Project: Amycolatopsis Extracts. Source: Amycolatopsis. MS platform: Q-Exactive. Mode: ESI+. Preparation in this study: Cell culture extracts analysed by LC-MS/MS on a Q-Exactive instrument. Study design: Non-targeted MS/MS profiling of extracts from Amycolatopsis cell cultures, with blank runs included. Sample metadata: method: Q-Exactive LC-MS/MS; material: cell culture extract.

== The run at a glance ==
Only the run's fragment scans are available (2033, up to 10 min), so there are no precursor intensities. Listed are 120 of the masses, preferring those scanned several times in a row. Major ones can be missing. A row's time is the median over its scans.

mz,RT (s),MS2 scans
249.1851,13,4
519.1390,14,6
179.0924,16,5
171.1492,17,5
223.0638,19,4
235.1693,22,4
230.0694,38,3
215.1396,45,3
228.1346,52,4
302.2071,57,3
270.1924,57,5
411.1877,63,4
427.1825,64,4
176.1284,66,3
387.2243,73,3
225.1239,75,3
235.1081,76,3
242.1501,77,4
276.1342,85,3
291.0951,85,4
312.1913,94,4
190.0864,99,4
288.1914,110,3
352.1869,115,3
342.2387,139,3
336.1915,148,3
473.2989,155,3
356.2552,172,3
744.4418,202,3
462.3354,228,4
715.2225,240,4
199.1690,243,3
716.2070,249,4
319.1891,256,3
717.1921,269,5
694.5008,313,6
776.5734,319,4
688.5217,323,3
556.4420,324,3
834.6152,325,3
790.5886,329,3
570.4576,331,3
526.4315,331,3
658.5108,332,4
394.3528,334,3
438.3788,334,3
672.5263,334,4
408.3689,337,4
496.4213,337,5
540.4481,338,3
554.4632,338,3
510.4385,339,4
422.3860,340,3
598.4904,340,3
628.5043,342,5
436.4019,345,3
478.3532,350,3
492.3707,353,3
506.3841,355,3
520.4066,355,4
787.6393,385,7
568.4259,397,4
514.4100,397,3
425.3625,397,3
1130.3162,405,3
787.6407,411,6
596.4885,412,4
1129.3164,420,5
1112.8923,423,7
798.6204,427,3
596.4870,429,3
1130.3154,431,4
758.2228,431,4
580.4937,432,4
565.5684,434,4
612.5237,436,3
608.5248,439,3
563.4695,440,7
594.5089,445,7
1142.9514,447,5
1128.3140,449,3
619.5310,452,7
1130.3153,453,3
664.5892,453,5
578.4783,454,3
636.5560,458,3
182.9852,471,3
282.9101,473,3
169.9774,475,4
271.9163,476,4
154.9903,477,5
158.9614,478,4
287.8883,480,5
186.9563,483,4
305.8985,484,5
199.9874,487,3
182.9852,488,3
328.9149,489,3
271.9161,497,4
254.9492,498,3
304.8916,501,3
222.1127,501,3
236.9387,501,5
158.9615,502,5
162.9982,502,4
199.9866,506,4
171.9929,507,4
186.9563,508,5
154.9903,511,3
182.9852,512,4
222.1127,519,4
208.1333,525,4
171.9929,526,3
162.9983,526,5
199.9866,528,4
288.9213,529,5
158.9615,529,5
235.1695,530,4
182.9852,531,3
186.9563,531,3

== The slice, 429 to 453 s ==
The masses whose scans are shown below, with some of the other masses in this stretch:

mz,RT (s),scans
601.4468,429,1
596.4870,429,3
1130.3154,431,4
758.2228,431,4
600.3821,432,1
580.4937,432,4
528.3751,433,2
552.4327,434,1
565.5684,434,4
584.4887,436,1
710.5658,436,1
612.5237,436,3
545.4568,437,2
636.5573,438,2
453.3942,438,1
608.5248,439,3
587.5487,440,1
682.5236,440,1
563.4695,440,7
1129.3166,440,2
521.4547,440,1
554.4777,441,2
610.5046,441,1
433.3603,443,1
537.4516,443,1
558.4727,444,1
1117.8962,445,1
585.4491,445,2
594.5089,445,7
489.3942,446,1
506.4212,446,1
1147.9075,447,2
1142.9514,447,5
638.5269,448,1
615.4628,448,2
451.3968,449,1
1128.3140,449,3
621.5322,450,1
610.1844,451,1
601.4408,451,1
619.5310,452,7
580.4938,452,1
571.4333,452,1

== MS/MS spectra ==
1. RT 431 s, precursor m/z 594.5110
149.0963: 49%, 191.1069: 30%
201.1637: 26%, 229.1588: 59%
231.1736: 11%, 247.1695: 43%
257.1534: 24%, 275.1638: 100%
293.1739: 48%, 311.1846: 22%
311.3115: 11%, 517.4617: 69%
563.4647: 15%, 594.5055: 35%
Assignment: C36H68NO5+; most likely C36H64O5 as [M+NH4]+. No structure assigned.
Fragment ions: m/z 149.0963 C10H13O+; m/z 191.1069 C12H15O2+; m/z 201.1637 C15H21+; m/z 229.1588 C16H21O+; m/z 231.1736 C16H23O+; m/z 247.1695 C16H23O2+; m/z 257.1534 C17H21O2+; m/z 275.1638 C17H23O3+; m/z 293.1739 C17H25O4+; m/z 311.1846 C17H27O5+; m/z 517.4617 C34H61O3+ (loss of C2H7NO2); m/z 563.4647 C35H63O5+ (loss of CH5N); m/z 594.5055 C36H68NO5+ precursor

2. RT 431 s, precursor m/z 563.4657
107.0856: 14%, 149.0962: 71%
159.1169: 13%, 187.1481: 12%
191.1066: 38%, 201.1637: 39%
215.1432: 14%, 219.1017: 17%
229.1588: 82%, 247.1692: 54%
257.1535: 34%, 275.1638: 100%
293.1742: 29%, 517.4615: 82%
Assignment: C35H63O5+; most likely C35H62O5 as [M+H]+. No structure assigned.
Fragment ions: m/z 107.0856 C8H11+; m/z 149.0962 C10H13O+; m/z 159.1169 C12H15+; m/z 187.1481 C14H19+; m/z 191.1066 C12H15O2+; m/z 201.1637 C15H21+; m/z 215.1432 C15H19O+; m/z 219.1017 C13H15O3+; m/z 229.1588 C16H21O+; m/z 247.1692 C16H23O2+; m/z 257.1535 C17H21O2+; m/z 275.1638 C17H23O3+; m/z 293.1742 C17H25O4+; m/z 517.4615 C34H61O3+ (loss of CH2O2)

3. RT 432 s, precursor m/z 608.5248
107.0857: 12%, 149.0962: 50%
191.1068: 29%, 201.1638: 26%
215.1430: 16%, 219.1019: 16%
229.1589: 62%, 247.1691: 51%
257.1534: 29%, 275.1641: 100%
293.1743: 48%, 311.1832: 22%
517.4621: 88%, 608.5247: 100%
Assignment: C37H70NO5+; most likely C37H66O5 as [M+NH4]+. No structure assigned.
Fragment ions: m/z 107.0857 C8H11+; m/z 149.0962 C10H13O+; m/z 191.1068 C12H15O2+; m/z 201.1638 C15H21+; m/z 215.1430 C15H19O+; m/z 219.1019 C13H15O3+; m/z 229.1589 C16H21O+; m/z 247.1691 C16H23O2+; m/z 257.1534 C17H21O2+; m/z 275.1641 C17H23O3+; m/z 293.1743 C17H25O4+; m/z 517.4621 C34H61O3+ (loss of C3H9NO2); m/z 608.5247 C37H70NO5+ precursor

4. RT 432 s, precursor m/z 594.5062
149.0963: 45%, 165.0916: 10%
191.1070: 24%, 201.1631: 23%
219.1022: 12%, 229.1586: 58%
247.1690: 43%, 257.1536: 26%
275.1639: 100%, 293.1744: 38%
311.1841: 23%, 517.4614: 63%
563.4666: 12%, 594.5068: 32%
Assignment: C36H68NO5+; most likely C36H64O5 as [M+NH4]+. No structure assigned.
Fragment ions: m/z 149.0963 C10H13O+; m/z 165.0916 C10H13O2+; m/z 191.1070 C12H15O2+; m/z 201.1631 C15H21+; m/z 219.1022 C13H15O3+; m/z 229.1586 C16H21O+; m/z 247.1690 C16H23O2+; m/z 257.1536 C17H21O2+; m/z 275.1639 C17H23O3+; m/z 293.1744 C17H25O4+; m/z 311.1841 C17H27O5+; m/z 517.4614 C34H61O3+ (loss of C2H7NO2); m/z 563.4666 C35H63O5+ (loss of CH5N); m/z 594.5068 C36H68NO5+ precursor

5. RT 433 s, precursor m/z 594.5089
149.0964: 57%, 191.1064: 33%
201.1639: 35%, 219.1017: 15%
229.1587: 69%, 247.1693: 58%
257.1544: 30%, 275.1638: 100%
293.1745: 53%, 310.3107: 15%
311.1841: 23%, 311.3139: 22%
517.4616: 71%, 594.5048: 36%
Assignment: C36H68NO5+; most likely C36H64O5 as [M+NH4]+. No structure assigned.
Fragment ions: m/z 149.0964 C10H13O+; m/z 191.1064 C12H15O2+; m/z 201.1639 C15H21+; m/z 219.1017 C13H15O3+; m/z 229.1587 C16H21O+; m/z 247.1693 C16H23O2+; m/z 257.1544 C17H21O2+; m/z 275.1638 C17H23O3+; m/z 293.1745 C17H25O4+; m/z 310.3107 C20H40NO+; m/z 311.1841 C17H27O5+; m/z 517.4616 C34H61O3+ (loss of C2H7NO2); m/z 594.5048 C36H68NO5+ precursor

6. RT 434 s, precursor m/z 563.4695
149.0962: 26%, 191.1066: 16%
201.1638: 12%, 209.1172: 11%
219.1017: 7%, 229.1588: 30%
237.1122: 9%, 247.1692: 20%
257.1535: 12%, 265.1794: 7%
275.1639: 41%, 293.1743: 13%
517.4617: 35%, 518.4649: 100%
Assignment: C35H63O5+; most likely C35H62O5 as [M+H]+. No structure assigned.
Fragment ions: m/z 149.0962 C10H13O+; m/z 191.1066 C12H15O2+; m/z 201.1638 C15H21+; m/z 209.1172 C12H17O3+; m/z 219.1017 C13H15O3+; m/z 229.1588 C16H21O+; m/z 237.1122 C13H17O4+; m/z 247.1692 C16H23O2+; m/z 257.1535 C17H21O2+; m/z 265.1794 C16H25O3+; m/z 275.1639 C17H23O3+; m/z 293.1743 C17H25O4+; m/z 517.4617 C34H61O3+ (loss of CH2O2)

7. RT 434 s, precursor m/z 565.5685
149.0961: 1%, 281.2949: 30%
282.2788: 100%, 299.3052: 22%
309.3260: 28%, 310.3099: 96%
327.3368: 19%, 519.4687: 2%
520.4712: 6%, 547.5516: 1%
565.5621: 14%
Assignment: Likely N-[2-(hexadecanoylamino)ethyl]octadecanamide, CCCCCCCCCCCCCCCCCC(=O)NCCNC(=O)CCCCCCCCCCCCCCC or a close isomer (C36H72N2O2, [M+H]+). Class: Fatty Acyls.
Fragment ions: m/z 281.2949 C18H37N2+; m/z 282.2788 C18H36NO+; m/z 299.3052 C18H39N2O+; m/z 309.3260 C20H41N2+; m/z 310.3099 C20H40NO+; m/z 327.3368 C20H43N2O+; m/z 565.5621 C36H73N2O2+ precursor

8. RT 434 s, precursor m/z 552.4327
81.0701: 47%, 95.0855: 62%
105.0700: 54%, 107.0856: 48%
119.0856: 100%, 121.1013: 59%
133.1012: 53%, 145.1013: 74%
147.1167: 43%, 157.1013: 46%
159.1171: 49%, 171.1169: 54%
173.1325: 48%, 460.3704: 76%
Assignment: By mass alone: 173.1325 C13H17+, 171.1169 C13H15+, 159.1171 C12H15+, 157.1013 C12H13+, 147.1167 C11H15+, 145.1013 C11H13+, 133.1012 C10H13+, 121.1013 C9H13+, 119.0856 C9H11+, 107.0856 C8H11+, 105.0700 C8H9+, 95.0855 C7H11+, 81.0701 C6H9+. No confident formula. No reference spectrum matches.

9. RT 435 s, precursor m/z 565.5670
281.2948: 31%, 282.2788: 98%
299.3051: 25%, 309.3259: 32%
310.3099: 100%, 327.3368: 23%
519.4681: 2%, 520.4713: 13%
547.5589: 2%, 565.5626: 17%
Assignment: Likely N-[2-(hexadecanoylamino)ethyl]octadecanamide, CCCCCCCCCCCCCCCCCC(=O)NCCNC(=O)CCCCCCCCCCCCCCC or a close isomer (C36H72N2O2, [M+H]+). Class: Fatty Acyls.
Fragment ions: m/z 281.2948 C18H37N2+; m/z 282.2788 C18H36NO+; m/z 299.3051 C18H39N2O+; m/z 309.3259 C20H41N2+; m/z 310.3099 C20H40NO+; m/z 327.3368 C20H43N2O+; m/z 565.5626 C36H73N2O2+ precursor

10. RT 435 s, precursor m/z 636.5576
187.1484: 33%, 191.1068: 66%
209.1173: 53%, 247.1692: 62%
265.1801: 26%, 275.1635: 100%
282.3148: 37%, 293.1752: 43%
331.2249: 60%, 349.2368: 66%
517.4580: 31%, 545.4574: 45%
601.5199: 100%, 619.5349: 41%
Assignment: Best ion formula, uncertain: C39H74NO5+.
Fragment ions: m/z 187.1484 C14H19+; m/z 191.1068 C12H15O2+; m/z 209.1173 C12H17O3+; m/z 247.1692 C16H23O2+; m/z 265.1801 C16H25O3+; m/z 275.1635 C17H23O3+; m/z 282.3148 C19H40N+; m/z 293.1752 C17H25O4+; m/z 349.2368 C21H33O4+; m/z 601.5199 C39H69O4+ (loss of H2O + NH3)

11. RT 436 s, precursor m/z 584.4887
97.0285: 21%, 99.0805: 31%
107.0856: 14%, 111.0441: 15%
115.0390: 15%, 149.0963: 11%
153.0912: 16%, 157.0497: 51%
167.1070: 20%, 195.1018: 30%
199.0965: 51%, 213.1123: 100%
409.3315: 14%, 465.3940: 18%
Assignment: C34H66NO6+; most likely C34H62O6 as [M+NH4]+. No structure assigned.
Fragment ions: m/z 97.0285 C5H5O2+; m/z 99.0805 C6H11O+; m/z 107.0856 C8H11+; m/z 111.0441 C6H7O2+; m/z 115.0390 C5H7O3+; m/z 149.0963 C10H13O+; m/z 153.0912 C9H13O2+; m/z 157.0497 C7H9O4+; m/z 167.1070 C10H15O2+; m/z 195.1018 C11H15O3+; m/z 199.0965 C10H15O4+; m/z 213.1123 C11H17O4+; m/z 409.3315 C25H45O4+; m/z 465.3940 C29H53O4+

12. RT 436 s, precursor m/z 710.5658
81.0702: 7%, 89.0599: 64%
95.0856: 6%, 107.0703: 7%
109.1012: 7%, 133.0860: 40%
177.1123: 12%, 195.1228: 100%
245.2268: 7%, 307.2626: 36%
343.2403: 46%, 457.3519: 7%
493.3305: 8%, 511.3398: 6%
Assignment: By mass alone: 109.1012 C8H13+, 107.0703 C4H11O3+, 95.0856 C7H11+, 89.0599 C4H9O2+, 81.0702 C6H9+. Commonly read as 89.0599 (polyethylene glycol unit), though other structures fit. No confident formula. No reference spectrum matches.

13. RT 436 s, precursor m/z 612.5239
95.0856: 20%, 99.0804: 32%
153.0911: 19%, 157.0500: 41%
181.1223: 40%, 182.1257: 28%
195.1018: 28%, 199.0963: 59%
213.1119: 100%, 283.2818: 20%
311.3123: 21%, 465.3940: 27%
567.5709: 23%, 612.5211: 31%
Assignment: By mass alone: 95.0856 C7H11+. No confident formula. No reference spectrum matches.

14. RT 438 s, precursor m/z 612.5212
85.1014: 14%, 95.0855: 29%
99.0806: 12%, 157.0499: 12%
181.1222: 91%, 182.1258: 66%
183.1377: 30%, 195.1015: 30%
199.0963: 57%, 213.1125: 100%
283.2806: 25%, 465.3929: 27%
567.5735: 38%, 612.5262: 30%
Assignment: Best ion formula, uncertain: C36H70NO6+. Another ion of the same compound would help confirm this.
Fragment ions: m/z 85.1014 C6H13+; m/z 95.0855 C7H11+; m/z 99.0806 C6H11O+; m/z 157.0499 C7H9O4+; m/z 181.1222 C11H17O2+; m/z 183.1377 C11H19O2+; m/z 195.1015 C11H15O3+; m/z 199.0963 C10H15O4+; m/z 213.1125 C11H17O4+; m/z 465.3929 C29H53O4+; m/z 612.5262 C36H70NO6+ precursor

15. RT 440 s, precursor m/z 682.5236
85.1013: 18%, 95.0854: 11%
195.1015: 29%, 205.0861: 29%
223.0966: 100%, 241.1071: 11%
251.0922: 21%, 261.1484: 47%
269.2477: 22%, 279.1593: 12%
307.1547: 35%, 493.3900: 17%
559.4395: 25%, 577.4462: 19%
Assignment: Tentative formulas, best first: C39H72NO8+ 0.54. If C39H72NO8+: fragment formulas: 577.4462 C35H61O6+, 493.3900 C30H53O5+, 307.1547 C17H23O5+, 279.1593 C16H23O4+, 269.2477 C17H33O2+, 261.1484 C16H21O3+, 251.0922 C13H15O5+, 241.1071 C12H17O5+, 223.0966 C12H15O4+, 205.0861 C12H13O3+, 195.1015 C11H15O3+, 95.0854 C7H11+, 85.1013 C6H13+. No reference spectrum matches.

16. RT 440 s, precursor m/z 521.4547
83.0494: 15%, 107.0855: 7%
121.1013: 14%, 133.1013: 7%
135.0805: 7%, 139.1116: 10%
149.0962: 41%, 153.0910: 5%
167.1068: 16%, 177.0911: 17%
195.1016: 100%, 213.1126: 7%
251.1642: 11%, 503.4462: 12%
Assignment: Best ion formula, uncertain: C33H61O4+.
Fragment ions: m/z 83.0494 C5H7O+; m/z 107.0855 C8H11+; m/z 121.1013 C9H13+; m/z 133.1013 C10H13+; m/z 135.0805 C9H11O+; m/z 139.1116 C9H15O+; m/z 149.0962 C10H13O+; m/z 153.0910 C9H13O2+; m/z 167.1068 C10H15O2+; m/z 177.0911 C11H13O2+; m/z 195.1016 C11H15O3+; m/z 213.1126 C11H17O4+; m/z 251.1642 C15H23O3+; m/z 503.4462 C33H59O3+ (loss of H2O)

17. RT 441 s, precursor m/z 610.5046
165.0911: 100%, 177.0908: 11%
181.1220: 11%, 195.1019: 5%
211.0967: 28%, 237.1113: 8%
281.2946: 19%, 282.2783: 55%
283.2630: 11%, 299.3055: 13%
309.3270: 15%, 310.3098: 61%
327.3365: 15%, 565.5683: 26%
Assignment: Best ion formula, uncertain: C36H68NO6+.
Fragment ions: m/z 165.0911 C10H13O2+; m/z 177.0908 C11H13O2+; m/z 181.1220 C11H17O2+; m/z 195.1019 C11H15O3+; m/z 211.0967 C11H15O4+; m/z 237.1113 C13H17O4+; m/z 282.2783 C18H36NO+; m/z 283.2630 C18H35O2+; m/z 310.3098 C20H40NO+

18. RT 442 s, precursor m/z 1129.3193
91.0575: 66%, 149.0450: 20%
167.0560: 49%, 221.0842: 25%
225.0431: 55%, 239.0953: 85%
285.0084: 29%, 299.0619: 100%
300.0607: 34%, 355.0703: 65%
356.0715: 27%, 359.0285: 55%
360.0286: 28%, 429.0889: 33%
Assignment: Likely siloxane background ion.

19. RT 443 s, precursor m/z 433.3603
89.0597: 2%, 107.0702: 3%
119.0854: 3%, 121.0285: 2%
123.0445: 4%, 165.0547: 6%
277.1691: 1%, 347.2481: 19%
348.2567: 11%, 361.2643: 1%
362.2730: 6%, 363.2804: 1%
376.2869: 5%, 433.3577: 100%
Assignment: Best ion formula, uncertain: C30H45N2+.
Fragment ions: m/z 119.0854 C9H11+; m/z 277.1691 C19H21N2+; m/z 347.2481 C24H31N2+ (loss of C6H14); m/z 348.2567 C24H32N2+•; m/z 361.2643 C25H33N2+ (loss of C5H12); m/z 362.2730 C25H34N2+•; m/z 363.2804 C25H35N2+ (loss of C5H10); m/z 376.2869 C26H36N2+•; m/z 433.3577 C30H45N2+ precursor
Candidates for C30H44N2 [M+H]+, with the chance of each: 1,2,3-trihexylphenazine, CCCCCCc1cc2nc3ccccc3nc2c(CCCCCC)c1CCCCCC, p=4%; 2,3,4-trihexyl-1,10-phenanthroline, CCCCCCc1nc2c(ccc3cccnc32)c(CCCCCC)c1CCCCCC, p=3%; 2,3,4,7,8,9-hexapropyl-1,10-phenanthroline, CCCc1nc2c(ccc3c(CCC)c(CCC)c(CCC)nc32)c(CCC)c1CCC, p=3%; not listed, p=90%

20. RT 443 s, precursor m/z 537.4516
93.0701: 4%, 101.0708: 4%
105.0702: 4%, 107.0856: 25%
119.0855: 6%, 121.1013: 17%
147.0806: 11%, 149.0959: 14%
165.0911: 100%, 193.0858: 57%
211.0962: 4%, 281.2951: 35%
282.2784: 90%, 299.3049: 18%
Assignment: Composition C33H61O5+; not identified further. Another ion of the same compound would help confirm this.
Fragment ions: m/z 93.0701 C7H9+; m/z 105.0702 C8H9+; m/z 107.0856 C8H11+; m/z 119.0855 C9H11+; m/z 121.1013 C9H13+; m/z 147.0806 C10H11O+; m/z 149.0959 C10H13O+; m/z 165.0911 C10H13O2+; m/z 193.0858 C11H13O3+

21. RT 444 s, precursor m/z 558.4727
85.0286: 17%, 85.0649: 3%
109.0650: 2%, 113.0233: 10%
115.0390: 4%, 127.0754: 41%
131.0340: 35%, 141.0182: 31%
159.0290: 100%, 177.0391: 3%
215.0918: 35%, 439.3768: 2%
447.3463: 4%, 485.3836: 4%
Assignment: C32H64NO6+; most likely C32H60O6 as [M+NH4]+. No structure assigned. Class: Fatty Acyls.
Fragment ions: m/z 85.0286 C4H5O2+; m/z 113.0233 C5H5O3+; m/z 127.0754 C7H11O2+; m/z 131.0340 C5H7O4+; m/z 141.0182 C6H5O4+; m/z 159.0290 C6H7O5+; m/z 215.0918 C10H15O5+

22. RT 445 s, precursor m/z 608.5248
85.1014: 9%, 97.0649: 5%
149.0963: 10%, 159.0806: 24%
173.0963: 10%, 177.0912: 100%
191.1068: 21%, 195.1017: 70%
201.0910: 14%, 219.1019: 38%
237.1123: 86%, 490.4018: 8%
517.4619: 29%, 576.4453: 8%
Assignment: C37H70NO5+; most likely C37H66O5 as [M+NH4]+. No structure assigned.
Fragment ions: m/z 85.1014 C6H13+; m/z 97.0649 C6H9O+; m/z 149.0963 C10H13O+; m/z 159.0806 C11H11O+; m/z 173.0963 C12H13O+; m/z 177.0912 C11H13O2+; m/z 191.1068 C12H15O2+; m/z 195.1017 C11H15O3+; m/z 201.0910 C13H13O2+; m/z 219.1019 C13H15O3+; m/z 237.1123 C13H17O4+; m/z 517.4619 C34H61O3+ (loss of C3H9NO2)

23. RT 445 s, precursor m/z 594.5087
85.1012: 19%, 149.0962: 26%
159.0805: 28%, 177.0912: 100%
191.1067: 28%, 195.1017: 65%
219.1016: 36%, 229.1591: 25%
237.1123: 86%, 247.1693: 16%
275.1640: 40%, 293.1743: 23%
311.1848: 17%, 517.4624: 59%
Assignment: C36H68NO5+; most likely C36H64O5 as [M+NH4]+. No structure assigned. This scan alone may not settle the call.
Fragment ions: m/z 85.1012 C6H13+; m/z 149.0962 C10H13O+; m/z 159.0805 C11H11O+; m/z 177.0912 C11H13O2+; m/z 191.1067 C12H15O2+; m/z 195.1017 C11H15O3+; m/z 219.1016 C13H15O3+; m/z 229.1591 C16H21O+; m/z 237.1123 C13H17O4+; m/z 247.1693 C16H23O2+; m/z 275.1640 C17H23O3+; m/z 293.1743 C17H25O4+; m/z 311.1848 C17H27O5+; m/z 517.4624 C34H61O3+ (loss of C2H7NO2)

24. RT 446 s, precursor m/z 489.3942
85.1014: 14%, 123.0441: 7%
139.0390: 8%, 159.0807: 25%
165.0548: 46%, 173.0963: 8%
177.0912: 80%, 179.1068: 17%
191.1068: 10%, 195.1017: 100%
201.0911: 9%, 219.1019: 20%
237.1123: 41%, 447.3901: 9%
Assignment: Composition C31H53O4+; not identified further. Another ion of the same compound would help confirm this.
Fragment ions: m/z 85.1014 C6H13+; m/z 123.0441 C7H7O2+; m/z 139.0390 C7H7O3+; m/z 159.0807 C11H11O+; m/z 165.0548 C9H9O3+; m/z 173.0963 C12H13O+; m/z 177.0912 C11H13O2+; m/z 179.1068 C11H15O2+; m/z 191.1068 C12H15O2+; m/z 195.1017 C11H15O3+; m/z 201.0911 C13H13O2+; m/z 219.1019 C13H15O3+; m/z 237.1123 C13H17O4+

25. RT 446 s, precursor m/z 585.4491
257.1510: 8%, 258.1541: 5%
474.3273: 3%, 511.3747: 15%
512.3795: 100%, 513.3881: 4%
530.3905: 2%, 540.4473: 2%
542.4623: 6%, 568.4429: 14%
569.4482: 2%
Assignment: Composition C35H62NaO5+; not identified further. Another ion of the same compound would help confirm this.

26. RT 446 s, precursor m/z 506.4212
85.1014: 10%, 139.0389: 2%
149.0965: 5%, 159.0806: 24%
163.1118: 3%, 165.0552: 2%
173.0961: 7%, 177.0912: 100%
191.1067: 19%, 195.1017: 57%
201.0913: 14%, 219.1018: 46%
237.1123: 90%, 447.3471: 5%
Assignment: Composition C31H56NO4+; not identified further.
Fragment ions: m/z 85.1014 C6H13+; m/z 149.0965 C10H13O+; m/z 159.0806 C11H11O+; m/z 173.0961 C12H13O+; m/z 177.0912 C11H13O2+; m/z 191.1067 C12H15O2+; m/z 195.1017 C11H15O3+; m/z 201.0913 C13H13O2+; m/z 219.1018 C13H15O3+; m/z 237.1123 C13H17O4+; m/z 447.3471 C28H47O4+ (loss of C3H9N)

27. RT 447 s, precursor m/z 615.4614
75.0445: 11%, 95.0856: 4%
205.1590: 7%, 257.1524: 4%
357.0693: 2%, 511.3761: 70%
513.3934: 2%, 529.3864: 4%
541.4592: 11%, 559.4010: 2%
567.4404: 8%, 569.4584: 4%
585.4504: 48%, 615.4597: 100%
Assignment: C36H64NaO6+; most likely C36H64O6 as [M+Na]+. No structure assigned.
Fragment ions: m/z 75.0445 C3H7O2+; m/z 95.0856 C7H11+; m/z 205.1590 C14H21O+; m/z 541.4592 C34H62NaO3+ (loss of C2H2O3); m/z 567.4404 C35H60NaO4+ (loss of CH4O2); m/z 585.4504 C35H62NaO5+ (loss of CH2O); m/z 615.4597 C36H64NaO6+ precursor

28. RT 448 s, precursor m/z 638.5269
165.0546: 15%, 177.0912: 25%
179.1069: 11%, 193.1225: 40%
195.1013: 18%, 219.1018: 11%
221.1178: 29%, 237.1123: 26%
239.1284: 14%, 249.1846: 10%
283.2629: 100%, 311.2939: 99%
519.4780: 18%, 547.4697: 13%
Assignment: No confident formula. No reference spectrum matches.

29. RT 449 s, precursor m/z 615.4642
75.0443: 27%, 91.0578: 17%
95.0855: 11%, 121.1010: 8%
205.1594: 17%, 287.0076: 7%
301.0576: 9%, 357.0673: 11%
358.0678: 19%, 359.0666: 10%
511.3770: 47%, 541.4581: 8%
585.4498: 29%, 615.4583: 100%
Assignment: By mass alone: 121.1010 C9H13+, 95.0855 C7H11+, 75.0443 C3H7O2+. No confident formula. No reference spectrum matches.

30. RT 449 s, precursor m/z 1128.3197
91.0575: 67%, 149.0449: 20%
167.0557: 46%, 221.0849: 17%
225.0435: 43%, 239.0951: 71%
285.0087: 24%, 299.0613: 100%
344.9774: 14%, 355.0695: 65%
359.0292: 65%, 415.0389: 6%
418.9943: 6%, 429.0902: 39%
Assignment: Likely siloxane background ion.

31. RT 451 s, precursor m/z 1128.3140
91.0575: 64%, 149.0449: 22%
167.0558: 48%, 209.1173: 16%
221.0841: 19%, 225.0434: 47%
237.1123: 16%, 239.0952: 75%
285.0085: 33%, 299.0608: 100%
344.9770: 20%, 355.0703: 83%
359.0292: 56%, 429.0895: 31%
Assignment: Likely siloxane background ion.

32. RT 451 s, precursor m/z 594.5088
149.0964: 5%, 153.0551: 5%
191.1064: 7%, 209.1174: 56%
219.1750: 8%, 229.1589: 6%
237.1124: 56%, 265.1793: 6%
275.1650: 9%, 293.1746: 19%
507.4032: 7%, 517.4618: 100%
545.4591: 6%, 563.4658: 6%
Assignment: C36H68NO5+; most likely C36H64O5 as [M+NH4]+. No structure assigned.
Fragment ions: m/z 149.0964 C10H13O+; m/z 153.0551 C8H9O3+; m/z 191.1064 C12H15O2+; m/z 209.1174 C12H17O3+; m/z 219.1750 C15H23O+; m/z 229.1589 C16H21O+; m/z 237.1124 C13H17O4+; m/z 265.1793 C16H25O3+; m/z 275.1650 C17H23O3+; m/z 293.1746 C17H25O4+; m/z 507.4032 C31H55O5+ (loss of C5H13N); m/z 517.4618 C34H61O3+ (loss of C2H7NO2); m/z 545.4591 C35H61O4+; m/z 563.4658 C35H63O5+ (loss of CH5N)

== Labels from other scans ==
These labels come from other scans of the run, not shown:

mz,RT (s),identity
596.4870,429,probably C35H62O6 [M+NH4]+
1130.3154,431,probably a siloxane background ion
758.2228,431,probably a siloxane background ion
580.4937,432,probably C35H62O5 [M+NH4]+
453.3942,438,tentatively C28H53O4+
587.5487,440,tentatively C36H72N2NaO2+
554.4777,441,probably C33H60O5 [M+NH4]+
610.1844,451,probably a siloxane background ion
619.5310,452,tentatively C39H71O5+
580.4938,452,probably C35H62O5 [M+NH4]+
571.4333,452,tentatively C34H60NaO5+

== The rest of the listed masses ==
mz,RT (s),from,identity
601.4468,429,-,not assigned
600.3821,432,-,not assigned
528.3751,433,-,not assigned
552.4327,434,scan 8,not assigned
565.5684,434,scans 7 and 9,"likely N-[2-(hexadecanoylamino)ethyl]octadecanamide or an isomer, C36H72N2O2 [M+H]+, usually a lab contaminant"
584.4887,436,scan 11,probably C34H62O6 [M+NH4]+
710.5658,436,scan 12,not assigned
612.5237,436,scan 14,tentatively C36H70NO6+
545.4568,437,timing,probably [M+H-H2O]+ of the molecule that gives 580.4937 (C35H62O5)
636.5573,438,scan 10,tentatively C39H74NO5+
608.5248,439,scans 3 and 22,probably C37H66O5 [M+NH4]+
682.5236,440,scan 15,not assigned
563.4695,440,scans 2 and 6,probably C35H62O5 [M+H]+
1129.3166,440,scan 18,probably a siloxane background ion
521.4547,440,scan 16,tentatively C33H61O4+
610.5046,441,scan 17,tentatively C36H68NO6+
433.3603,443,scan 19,tentatively C30H45N2+
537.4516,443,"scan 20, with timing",probably [M+H]+ of the molecule that gives 554.4777 (C33H60O5)
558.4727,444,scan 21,probably C32H60O6 [M+NH4]+
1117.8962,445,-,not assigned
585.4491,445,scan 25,probably C35H62NaO5+
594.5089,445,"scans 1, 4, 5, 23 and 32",probably C36H64O5 [M+NH4]+
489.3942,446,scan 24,probably C31H53O4+
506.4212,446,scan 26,C31H56NO4+
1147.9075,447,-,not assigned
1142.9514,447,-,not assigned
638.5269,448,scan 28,not assigned
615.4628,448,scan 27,probably C36H64O6 [M+Na]+
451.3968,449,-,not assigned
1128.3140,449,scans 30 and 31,probably a siloxane background ion
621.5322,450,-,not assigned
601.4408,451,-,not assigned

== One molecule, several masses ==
- At 432 s, 2 masses probably come from one molecule, C35H62O5: 580.4937 [M+NH4]+ and 545.4568 [M+H-H2O]+.
- At 441 s, 2 masses probably come from one molecule, C33H60O5: 554.4777 [M+NH4]+ and 537.4516 [M+H]+.